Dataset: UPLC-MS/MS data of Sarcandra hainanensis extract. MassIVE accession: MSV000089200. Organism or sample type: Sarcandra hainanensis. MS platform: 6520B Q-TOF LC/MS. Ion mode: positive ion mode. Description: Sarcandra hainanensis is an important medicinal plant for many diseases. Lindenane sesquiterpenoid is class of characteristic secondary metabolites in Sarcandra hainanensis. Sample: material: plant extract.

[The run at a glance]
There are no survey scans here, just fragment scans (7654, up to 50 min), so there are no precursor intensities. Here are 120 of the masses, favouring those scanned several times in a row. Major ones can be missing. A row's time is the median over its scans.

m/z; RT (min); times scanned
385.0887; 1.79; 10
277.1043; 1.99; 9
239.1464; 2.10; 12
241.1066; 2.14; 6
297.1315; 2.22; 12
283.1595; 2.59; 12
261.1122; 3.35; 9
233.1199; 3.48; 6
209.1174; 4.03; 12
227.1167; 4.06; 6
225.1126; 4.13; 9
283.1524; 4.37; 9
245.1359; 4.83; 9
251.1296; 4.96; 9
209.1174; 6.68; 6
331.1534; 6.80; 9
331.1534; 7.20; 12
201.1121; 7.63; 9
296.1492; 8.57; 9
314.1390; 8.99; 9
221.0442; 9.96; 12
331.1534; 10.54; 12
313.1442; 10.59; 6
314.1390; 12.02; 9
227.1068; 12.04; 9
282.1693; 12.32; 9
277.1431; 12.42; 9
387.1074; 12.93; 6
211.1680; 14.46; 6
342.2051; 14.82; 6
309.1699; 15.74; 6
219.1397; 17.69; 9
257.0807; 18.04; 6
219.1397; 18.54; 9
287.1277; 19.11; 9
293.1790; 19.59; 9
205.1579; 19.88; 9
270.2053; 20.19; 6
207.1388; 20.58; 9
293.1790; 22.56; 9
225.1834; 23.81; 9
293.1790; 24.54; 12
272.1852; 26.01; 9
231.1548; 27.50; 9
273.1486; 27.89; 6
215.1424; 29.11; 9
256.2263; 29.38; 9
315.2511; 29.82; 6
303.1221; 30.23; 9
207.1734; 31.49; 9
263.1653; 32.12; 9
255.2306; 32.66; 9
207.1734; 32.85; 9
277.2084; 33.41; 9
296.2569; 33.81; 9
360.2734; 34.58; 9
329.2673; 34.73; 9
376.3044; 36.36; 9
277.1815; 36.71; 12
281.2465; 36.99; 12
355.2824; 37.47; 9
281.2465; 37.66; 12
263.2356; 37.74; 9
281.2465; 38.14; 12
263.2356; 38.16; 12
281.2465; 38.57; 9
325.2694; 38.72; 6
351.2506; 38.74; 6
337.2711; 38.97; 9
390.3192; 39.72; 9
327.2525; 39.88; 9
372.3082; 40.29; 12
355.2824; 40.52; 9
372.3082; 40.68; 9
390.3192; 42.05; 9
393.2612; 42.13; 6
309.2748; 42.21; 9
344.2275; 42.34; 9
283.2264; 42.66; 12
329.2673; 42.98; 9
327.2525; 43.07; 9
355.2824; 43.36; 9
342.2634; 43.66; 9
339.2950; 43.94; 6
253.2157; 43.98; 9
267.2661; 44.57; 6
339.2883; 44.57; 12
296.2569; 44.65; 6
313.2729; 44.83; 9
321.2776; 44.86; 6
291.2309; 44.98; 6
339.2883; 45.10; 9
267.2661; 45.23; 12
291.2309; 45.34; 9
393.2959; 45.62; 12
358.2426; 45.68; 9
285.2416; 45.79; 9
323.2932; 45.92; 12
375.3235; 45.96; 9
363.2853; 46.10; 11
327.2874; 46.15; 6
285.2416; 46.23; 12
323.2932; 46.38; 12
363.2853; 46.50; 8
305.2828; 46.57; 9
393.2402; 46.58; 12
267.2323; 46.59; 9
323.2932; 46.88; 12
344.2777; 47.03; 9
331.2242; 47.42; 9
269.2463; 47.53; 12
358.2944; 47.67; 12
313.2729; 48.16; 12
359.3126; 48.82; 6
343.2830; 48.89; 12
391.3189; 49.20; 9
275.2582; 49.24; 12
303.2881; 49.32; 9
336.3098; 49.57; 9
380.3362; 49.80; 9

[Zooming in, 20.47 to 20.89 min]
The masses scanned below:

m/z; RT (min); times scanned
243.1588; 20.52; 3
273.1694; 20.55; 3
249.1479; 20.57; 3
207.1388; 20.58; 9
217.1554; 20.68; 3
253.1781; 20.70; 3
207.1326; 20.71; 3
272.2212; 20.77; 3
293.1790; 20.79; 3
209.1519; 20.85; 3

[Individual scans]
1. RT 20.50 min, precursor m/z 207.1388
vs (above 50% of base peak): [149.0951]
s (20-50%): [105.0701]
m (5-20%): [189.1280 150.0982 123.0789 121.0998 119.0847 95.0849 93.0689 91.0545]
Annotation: Ion formula C13H19O2+; adduct and structure open.
Candidates for C13H18O2 [M+H]+, with the chance of each:
  4-Oxo-b-ionone, CC(=O)C=CC1=C(C)C(=O)CCC1(C)C 8%
  3,5,5-trimethyl-4-[(E)-3-oxobut-1-enyl]cyclohex-2-en-1-one, CC(=O)C=CC1C(C)=CC(=O)CC1(C)C 5%
  other 87%
Annotated peaks:
  91.0545 C7H7+
  93.0689 C7H9+
  95.0849 C7H11+
  105.0701 C8H9+
  119.0847 C9H11+ loss of C4H8O2
  123.0789 C8H11O+ loss of C5H8O
  149.0951 C10H13O+ loss of C3H6O
  189.1280 C13H17O+ loss of H2O

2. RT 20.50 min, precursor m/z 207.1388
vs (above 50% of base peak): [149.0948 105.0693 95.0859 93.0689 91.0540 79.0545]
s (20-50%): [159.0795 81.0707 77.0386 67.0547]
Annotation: Best ion formula, uncertain: C13H19O2+.
Annotated peaks:
  67.0547 C5H7+
  77.0386 C6H5+
  79.0545 C6H7+
  81.0707 C6H9+
  91.0540 C7H7+
  93.0689 C7H9+
  95.0859 C7H11+
  105.0693 C8H9+
  149.0948 C10H13O+ loss of C3H6O
  159.0795 C11H11O+

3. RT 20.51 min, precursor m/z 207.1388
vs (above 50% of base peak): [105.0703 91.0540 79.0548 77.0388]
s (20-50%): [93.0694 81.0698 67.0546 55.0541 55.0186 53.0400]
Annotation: Best ion formula, uncertain: C13H19O2+.
Annotated peaks:
  55.0186 C3H3O+
  55.0541 C4H7+
  67.0546 C5H7+
  77.0388 C6H5+
  79.0548 C6H7+
  81.0698 C6H9+
  91.0540 C7H7+
  93.0694 C7H9+
  105.0703 C8H9+

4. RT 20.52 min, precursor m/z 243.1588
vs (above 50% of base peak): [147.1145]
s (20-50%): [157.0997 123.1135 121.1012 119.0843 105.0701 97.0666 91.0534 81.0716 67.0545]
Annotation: Ion formula C13H23O4+; adduct and structure open.
Annotated peaks:
  67.0545 C5H7+
  91.0534 C7H7+
  105.0701 C8H9+
  119.0843 C9H11+
  157.0997 C12H13+

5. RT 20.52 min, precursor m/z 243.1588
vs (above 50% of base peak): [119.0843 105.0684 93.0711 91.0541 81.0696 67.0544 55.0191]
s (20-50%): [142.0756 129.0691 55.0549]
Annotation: Ion C13H23O4+, likely [M+H]+ of C13H22O4; structure open.
Annotated peaks:
  55.0191 C3H3O+
  55.0549 C4H7+
  67.0544 C5H7+
  81.0696 C6H9+
  91.0541 C7H7+
  105.0684 C8H9+
  119.0843 C9H11+

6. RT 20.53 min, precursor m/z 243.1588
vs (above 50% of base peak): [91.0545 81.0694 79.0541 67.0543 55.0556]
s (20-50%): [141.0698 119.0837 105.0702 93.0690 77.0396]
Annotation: Ion C13H23O4+, likely [M+H]+ of C13H22O4; structure open.
Annotated peaks:
  67.0543 C5H7+
  77.0396 C6H5+
  79.0541 C6H7+
  81.0694 C6H9+
  91.0545 C7H7+
  93.0690 C7H9+
  105.0702 C8H9+
  119.0837 C9H11+
  141.0698 C11H9+

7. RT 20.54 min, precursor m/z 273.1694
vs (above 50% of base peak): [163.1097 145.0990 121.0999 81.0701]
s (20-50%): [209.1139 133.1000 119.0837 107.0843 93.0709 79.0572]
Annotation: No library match. Ranked ion formulas (unconfirmed): C15H21N4O+ 0.27. By mass alone: 93.0709 C7H9+, 81.0701 C6H9+.

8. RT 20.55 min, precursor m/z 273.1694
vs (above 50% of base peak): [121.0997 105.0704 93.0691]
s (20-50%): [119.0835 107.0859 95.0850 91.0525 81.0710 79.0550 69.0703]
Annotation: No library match. Ranked ion formulas (unconfirmed): C14H25O5+ 0.49. By mass alone: 107.0859 C8H11+, 95.0850 C7H11+, 81.0710 C6H9+, 79.0550 C6H7+, 69.0703 C5H9+.

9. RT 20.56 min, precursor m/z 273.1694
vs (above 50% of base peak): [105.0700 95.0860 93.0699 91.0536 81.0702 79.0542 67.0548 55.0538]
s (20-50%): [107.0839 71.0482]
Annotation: Level 4: C14H24O5 | [M+H]+.
Annotated peaks:
  55.0538 C4H7+
  67.0548 C5H7+
  71.0482 C4H7O+
  79.0542 C6H7+
  81.0702 C6H9+
  91.0536 C7H7+
  93.0699 C7H9+
  95.0860 C7H11+
  105.0700 C8H9+
  107.0839 C8H11+

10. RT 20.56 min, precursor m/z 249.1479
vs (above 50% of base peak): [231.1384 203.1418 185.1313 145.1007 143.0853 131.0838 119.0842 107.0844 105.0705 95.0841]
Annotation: Ion C15H21O3+, likely [M+H]+ of C15H20O3; structure open.
Annotated peaks:
  95.0841 C7H11+
  105.0705 C8H9+
  107.0844 C8H11+
  119.0842 C9H11+
  143.0853 C11H11+
  185.1313 C14H17+ loss of CH2O2 + H2O
  203.1418 C14H19O+ loss of CH2O2
  231.1384 C15H19O2+ loss of H2O

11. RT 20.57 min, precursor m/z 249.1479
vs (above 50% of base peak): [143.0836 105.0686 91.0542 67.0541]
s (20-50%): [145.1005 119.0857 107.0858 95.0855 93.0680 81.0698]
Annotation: Ion C15H21O3+, likely [M+H]+ of C15H20O3; structure open.
Annotated peaks:
  67.0541 C5H7+
  81.0698 C6H9+
  91.0542 C7H7+
  93.0680 C7H9+
  95.0855 C7H11+
  105.0686 C8H9+
  107.0858 C8H11+
  119.0857 C9H11+
  143.0836 C11H11+

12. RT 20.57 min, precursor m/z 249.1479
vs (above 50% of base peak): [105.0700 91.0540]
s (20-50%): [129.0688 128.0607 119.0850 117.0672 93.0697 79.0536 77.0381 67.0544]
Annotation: Ion C15H21O3+, likely [M+H]+ of C15H20O3; structure open. Likely class: Prenol lipids.
Annotated peaks:
  67.0544 C5H7+
  77.0381 C6H5+
  79.0536 C6H7+
  91.0540 C7H7+
  93.0697 C7H9+
  105.0700 C8H9+
  119.0850 C9H11+

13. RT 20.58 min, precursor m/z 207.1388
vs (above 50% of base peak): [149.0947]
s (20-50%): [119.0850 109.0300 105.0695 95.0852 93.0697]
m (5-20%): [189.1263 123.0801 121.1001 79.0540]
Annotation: Ion formula C13H19O2+; adduct and structure open.
Annotated peaks:
  79.0540 C6H7+
  93.0697 C7H9+
  95.0852 C7H11+
  105.0695 C8H9+
  119.0850 C9H11+ loss of C4H8O2
  123.0801 C8H11O+ loss of C5H8O
  149.0947 C10H13O+ loss of C3H6O
  189.1263 C13H17O+ loss of H2O

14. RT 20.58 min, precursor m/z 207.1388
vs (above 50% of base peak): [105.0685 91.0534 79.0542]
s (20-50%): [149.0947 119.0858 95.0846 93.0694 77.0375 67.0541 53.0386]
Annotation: Best ion formula, uncertain: C13H19O2+.
Annotated peaks:
  53.0386 C4H5+
  67.0541 C5H7+
  77.0375 C6H5+
  79.0542 C6H7+
  91.0534 C7H7+
  93.0694 C7H9+
  95.0846 C7H11+
  105.0685 C8H9+
  119.0858 C9H11+ loss of C4H8O2
  149.0947 C10H13O+ loss of C3H6O

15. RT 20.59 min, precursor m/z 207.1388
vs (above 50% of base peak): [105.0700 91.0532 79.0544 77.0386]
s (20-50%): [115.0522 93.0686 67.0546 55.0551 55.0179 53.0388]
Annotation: Best ion formula, uncertain: C13H19O2+.
Annotated peaks:
  53.0388 C4H5+
  55.0179 C3H3O+
  55.0551 C4H7+
  67.0546 C5H7+
  77.0386 C6H5+
  79.0544 C6H7+
  91.0532 C7H7+
  93.0686 C7H9+
  105.0700 C8H9+

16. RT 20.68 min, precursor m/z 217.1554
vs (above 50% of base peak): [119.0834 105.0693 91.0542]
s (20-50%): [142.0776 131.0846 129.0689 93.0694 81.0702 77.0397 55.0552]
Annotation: Ion formula C15H21O+; adduct and structure open.
Annotated peaks:
  55.0552 C4H7+
  77.0397 C6H5+
  81.0702 C6H9+
  91.0542 C7H7+
  93.0694 C7H9+
  105.0693 C8H9+
  119.0834 C9H11+ loss of C6H10O

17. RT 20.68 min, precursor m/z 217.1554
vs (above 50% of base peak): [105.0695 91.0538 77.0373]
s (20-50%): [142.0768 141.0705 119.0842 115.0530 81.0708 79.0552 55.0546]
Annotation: Ion formula C15H21O+; adduct and structure open.
Annotated peaks:
  55.0546 C4H7+
  77.0373 C6H5+
  79.0552 C6H7+
  81.0708 C6H9+
  91.0538 C7H7+
  105.0695 C8H9+
  115.0530 C9H7+
  119.0842 C9H11+ loss of C6H10O

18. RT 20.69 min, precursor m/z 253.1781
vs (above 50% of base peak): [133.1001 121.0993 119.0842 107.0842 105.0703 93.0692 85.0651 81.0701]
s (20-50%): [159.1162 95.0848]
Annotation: Ion C15H25O3+, likely [M+H]+ of C15H24O3; structure open.
Candidates for C15H24O3 [M+H]+, with the chance of each:
  tricinonoic acid, C=C(C=CC(CCC(C)=O)C(C)C)CCC(=O)O 15%
  7-methylidene-10-oxo-4-propan-2-ylundec-5-enoic acid, C=C(C=CC(CCC(=O)O)C(C)C)CCC(C)=O 8%
  other 77%
Annotated peaks:
  81.0701 C6H9+
  85.0651 C5H9O+
  93.0692 C7H9+
  95.0848 C7H11+
  105.0703 C8H9+
  107.0842 C8H11+
  119.0842 C9H11+
  159.1162 C12H15+

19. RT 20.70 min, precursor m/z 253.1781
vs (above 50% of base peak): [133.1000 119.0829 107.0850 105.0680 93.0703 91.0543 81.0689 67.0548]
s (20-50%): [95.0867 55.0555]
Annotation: Ion C15H25O3+, likely [M+H]+ of C15H24O3; structure open.
Annotated peaks:
  55.0555 C4H7+
  67.0548 C5H7+
  81.0689 C6H9+
  91.0543 C7H7+
  93.0703 C7H9+
  105.0680 C8H9+
  107.0850 C8H11+

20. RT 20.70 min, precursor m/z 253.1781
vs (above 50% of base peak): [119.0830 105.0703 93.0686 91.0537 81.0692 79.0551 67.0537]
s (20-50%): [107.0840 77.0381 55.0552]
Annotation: Ion C15H25O3+, likely [M+H]+ of C15H24O3; structure open.
Annotated peaks:
  55.0552 C4H7+
  67.0537 C5H7+
  77.0381 C6H5+
  79.0551 C6H7+
  81.0692 C6H9+
  91.0537 C7H7+
  93.0686 C7H9+
  105.0703 C8H9+
  107.0840 C8H11+

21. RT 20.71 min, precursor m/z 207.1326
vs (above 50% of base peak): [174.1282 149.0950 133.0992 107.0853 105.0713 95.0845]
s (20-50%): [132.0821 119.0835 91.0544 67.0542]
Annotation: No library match. No confident formula.

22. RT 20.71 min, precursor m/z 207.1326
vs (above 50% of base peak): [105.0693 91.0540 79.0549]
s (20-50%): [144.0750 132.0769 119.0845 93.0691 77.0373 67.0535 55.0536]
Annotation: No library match. No confident formula. By mass alone: 55.0536 C4H7+.

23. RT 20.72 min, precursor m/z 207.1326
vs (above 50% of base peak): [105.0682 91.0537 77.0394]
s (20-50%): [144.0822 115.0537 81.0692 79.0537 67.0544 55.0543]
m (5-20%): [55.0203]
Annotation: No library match. No confident formula. By mass alone: 55.0543 C4H7+.

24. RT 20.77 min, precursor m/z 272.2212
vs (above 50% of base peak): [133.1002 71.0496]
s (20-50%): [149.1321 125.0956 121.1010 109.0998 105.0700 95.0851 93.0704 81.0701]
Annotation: Ion C15H30NO3+, likely [M+NH4]+ of C15H26O3; structure open.
Annotated peaks:
  71.0496 C4H7O+
  81.0701 C6H9+
  93.0704 C7H9+
  95.0851 C7H11+
  105.0700 C8H9+
  109.0998 C8H13+
  125.0956 C8H13O+
  149.1321 C11H17+

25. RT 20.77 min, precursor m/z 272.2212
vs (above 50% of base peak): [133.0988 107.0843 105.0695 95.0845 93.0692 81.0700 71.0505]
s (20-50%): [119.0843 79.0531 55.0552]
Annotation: Ion C15H30NO3+, likely [M+NH4]+ of C15H26O3; structure open.
Annotated peaks:
  55.0552 C4H7+
  79.0531 C6H7+
  81.0700 C6H9+
  93.0692 C7H9+
  95.0845 C7H11+
  105.0695 C8H9+
  107.0843 C8H11+
  119.0843 C9H11+

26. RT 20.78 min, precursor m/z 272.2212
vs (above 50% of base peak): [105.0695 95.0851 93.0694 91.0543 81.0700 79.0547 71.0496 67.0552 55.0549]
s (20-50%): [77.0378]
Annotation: Ion C15H30NO3+, likely [M+NH4]+ of C15H26O3; structure open.
Annotated peaks:
  55.0549 C4H7+
  67.0552 C5H7+
  71.0496 C4H7O+
  77.0378 C6H5+
  79.0547 C6H7+
  81.0700 C6H9+
  91.0543 C7H7+
  93.0694 C7H9+
  95.0851 C7H11+
  105.0695 C8H9+

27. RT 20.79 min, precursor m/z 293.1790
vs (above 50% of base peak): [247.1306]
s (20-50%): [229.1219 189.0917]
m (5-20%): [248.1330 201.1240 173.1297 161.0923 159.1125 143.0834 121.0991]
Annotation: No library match. No confident formula.

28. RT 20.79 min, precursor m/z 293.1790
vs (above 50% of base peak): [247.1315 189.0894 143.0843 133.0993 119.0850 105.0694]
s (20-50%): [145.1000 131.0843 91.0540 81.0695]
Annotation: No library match. No confident formula. By mass alone: 119.0850 C9H11+, 105.0694 C8H9+, 91.0540 C7H7+, 81.0695 C6H9+.

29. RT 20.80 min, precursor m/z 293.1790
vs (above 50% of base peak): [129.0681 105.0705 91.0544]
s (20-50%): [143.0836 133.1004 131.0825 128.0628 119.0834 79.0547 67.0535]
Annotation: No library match. No confident formula. By mass alone: 91.0544 C7H7+, 79.0547 C6H7+.

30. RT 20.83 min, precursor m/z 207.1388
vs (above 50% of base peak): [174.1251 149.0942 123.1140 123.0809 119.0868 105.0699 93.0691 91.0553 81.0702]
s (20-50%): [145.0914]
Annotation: Best ion formula, uncertain: C13H19O2+.
Annotated peaks:
  81.0702 C6H9+
  91.0553 C7H7+
  93.0691 C7H9+
  105.0699 C8H9+
  123.0809 C8H11O+ loss of C5H8O
  149.0942 C10H13O+ loss of C3H6O

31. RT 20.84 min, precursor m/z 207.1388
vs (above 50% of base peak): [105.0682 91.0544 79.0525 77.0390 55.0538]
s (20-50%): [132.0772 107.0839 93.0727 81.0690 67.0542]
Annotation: Best ion formula, uncertain: C13H19O2+.
Annotated peaks:
  55.0538 C4H7+
  67.0542 C5H7+
  77.0390 C6H5+
  79.0525 C6H7+
  81.0690 C6H9+
  91.0544 C7H7+
  105.0682 C8H9+
  107.0839 C8H11+

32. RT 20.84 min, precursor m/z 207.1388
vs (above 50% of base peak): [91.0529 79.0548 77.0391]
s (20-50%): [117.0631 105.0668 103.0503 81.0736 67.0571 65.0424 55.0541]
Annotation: Best ion formula, uncertain: C13H19O2+. Some main peaks are unassigned, so the spectrum may be mixed.

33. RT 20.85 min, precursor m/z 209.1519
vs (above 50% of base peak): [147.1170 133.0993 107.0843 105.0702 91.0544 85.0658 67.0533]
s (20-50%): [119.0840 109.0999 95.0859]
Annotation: Ion formula C13H21O2+; adduct and structure open.
Annotated peaks:
  67.0533 C5H7+
  85.0658 C5H9O+
  91.0544 C7H7+
  95.0859 C7H11+
  105.0702 C8H9+
  107.0843 C8H11+
  109.0999 C8H13+
  119.0840 C9H11+ loss of C4H10O2
  147.1170 C11H15+ loss of C2H6O2

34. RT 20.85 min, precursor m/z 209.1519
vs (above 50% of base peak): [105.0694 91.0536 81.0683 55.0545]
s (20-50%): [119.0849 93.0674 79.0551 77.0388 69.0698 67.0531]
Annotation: Ion formula C13H21O2+; adduct and structure open.
Annotated peaks:
  55.0545 C4H7+
  67.0531 C5H7+
  69.0698 C5H9+
  77.0388 C6H5+
  79.0551 C6H7+
  81.0683 C6H9+
  91.0536 C7H7+
  105.0694 C8H9+
  119.0849 C9H11+ loss of C4H10O2

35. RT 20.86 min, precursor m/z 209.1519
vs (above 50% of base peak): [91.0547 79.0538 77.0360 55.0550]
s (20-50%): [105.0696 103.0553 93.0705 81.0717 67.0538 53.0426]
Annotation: Ion C13H21O2+, likely [M+H]+ of C13H20O2; structure open.
Candidates for C13H20O2 [M+H]+, with the chance of each:
  CC(=O)C=CC12OC1(C)CCCC2(C)C 14%
  other 86%
Annotated peaks:
  55.0550 C4H7+
  67.0538 C5H7+
  79.0538 C6H7+
  91.0547 C7H7+
  93.0705 C7H9+
  103.0553 C8H7+
  105.0696 C8H9+

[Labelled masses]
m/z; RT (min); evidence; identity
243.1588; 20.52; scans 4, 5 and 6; probably C13H22O4 [M+H]+
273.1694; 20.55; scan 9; probably C14H24O5 [M+H]+
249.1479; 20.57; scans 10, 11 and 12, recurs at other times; probably C15H20O3 [M+H]+ (perhaps background, or a peak's tail)
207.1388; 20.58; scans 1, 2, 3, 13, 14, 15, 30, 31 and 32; C13H19O2+
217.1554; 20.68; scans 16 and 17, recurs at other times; C15H21O+ (perhaps background, or a peak's tail)
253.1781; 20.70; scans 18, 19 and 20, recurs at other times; probably C15H24O3 [M+H]+ (perhaps background, or a peak's tail)
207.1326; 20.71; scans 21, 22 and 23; unknown
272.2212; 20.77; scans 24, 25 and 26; probably C15H26O3 [M+NH4]+
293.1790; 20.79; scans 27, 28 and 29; unknown
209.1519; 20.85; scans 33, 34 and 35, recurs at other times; probably C13H20O2 [M+H]+ (perhaps background, or a peak's tail)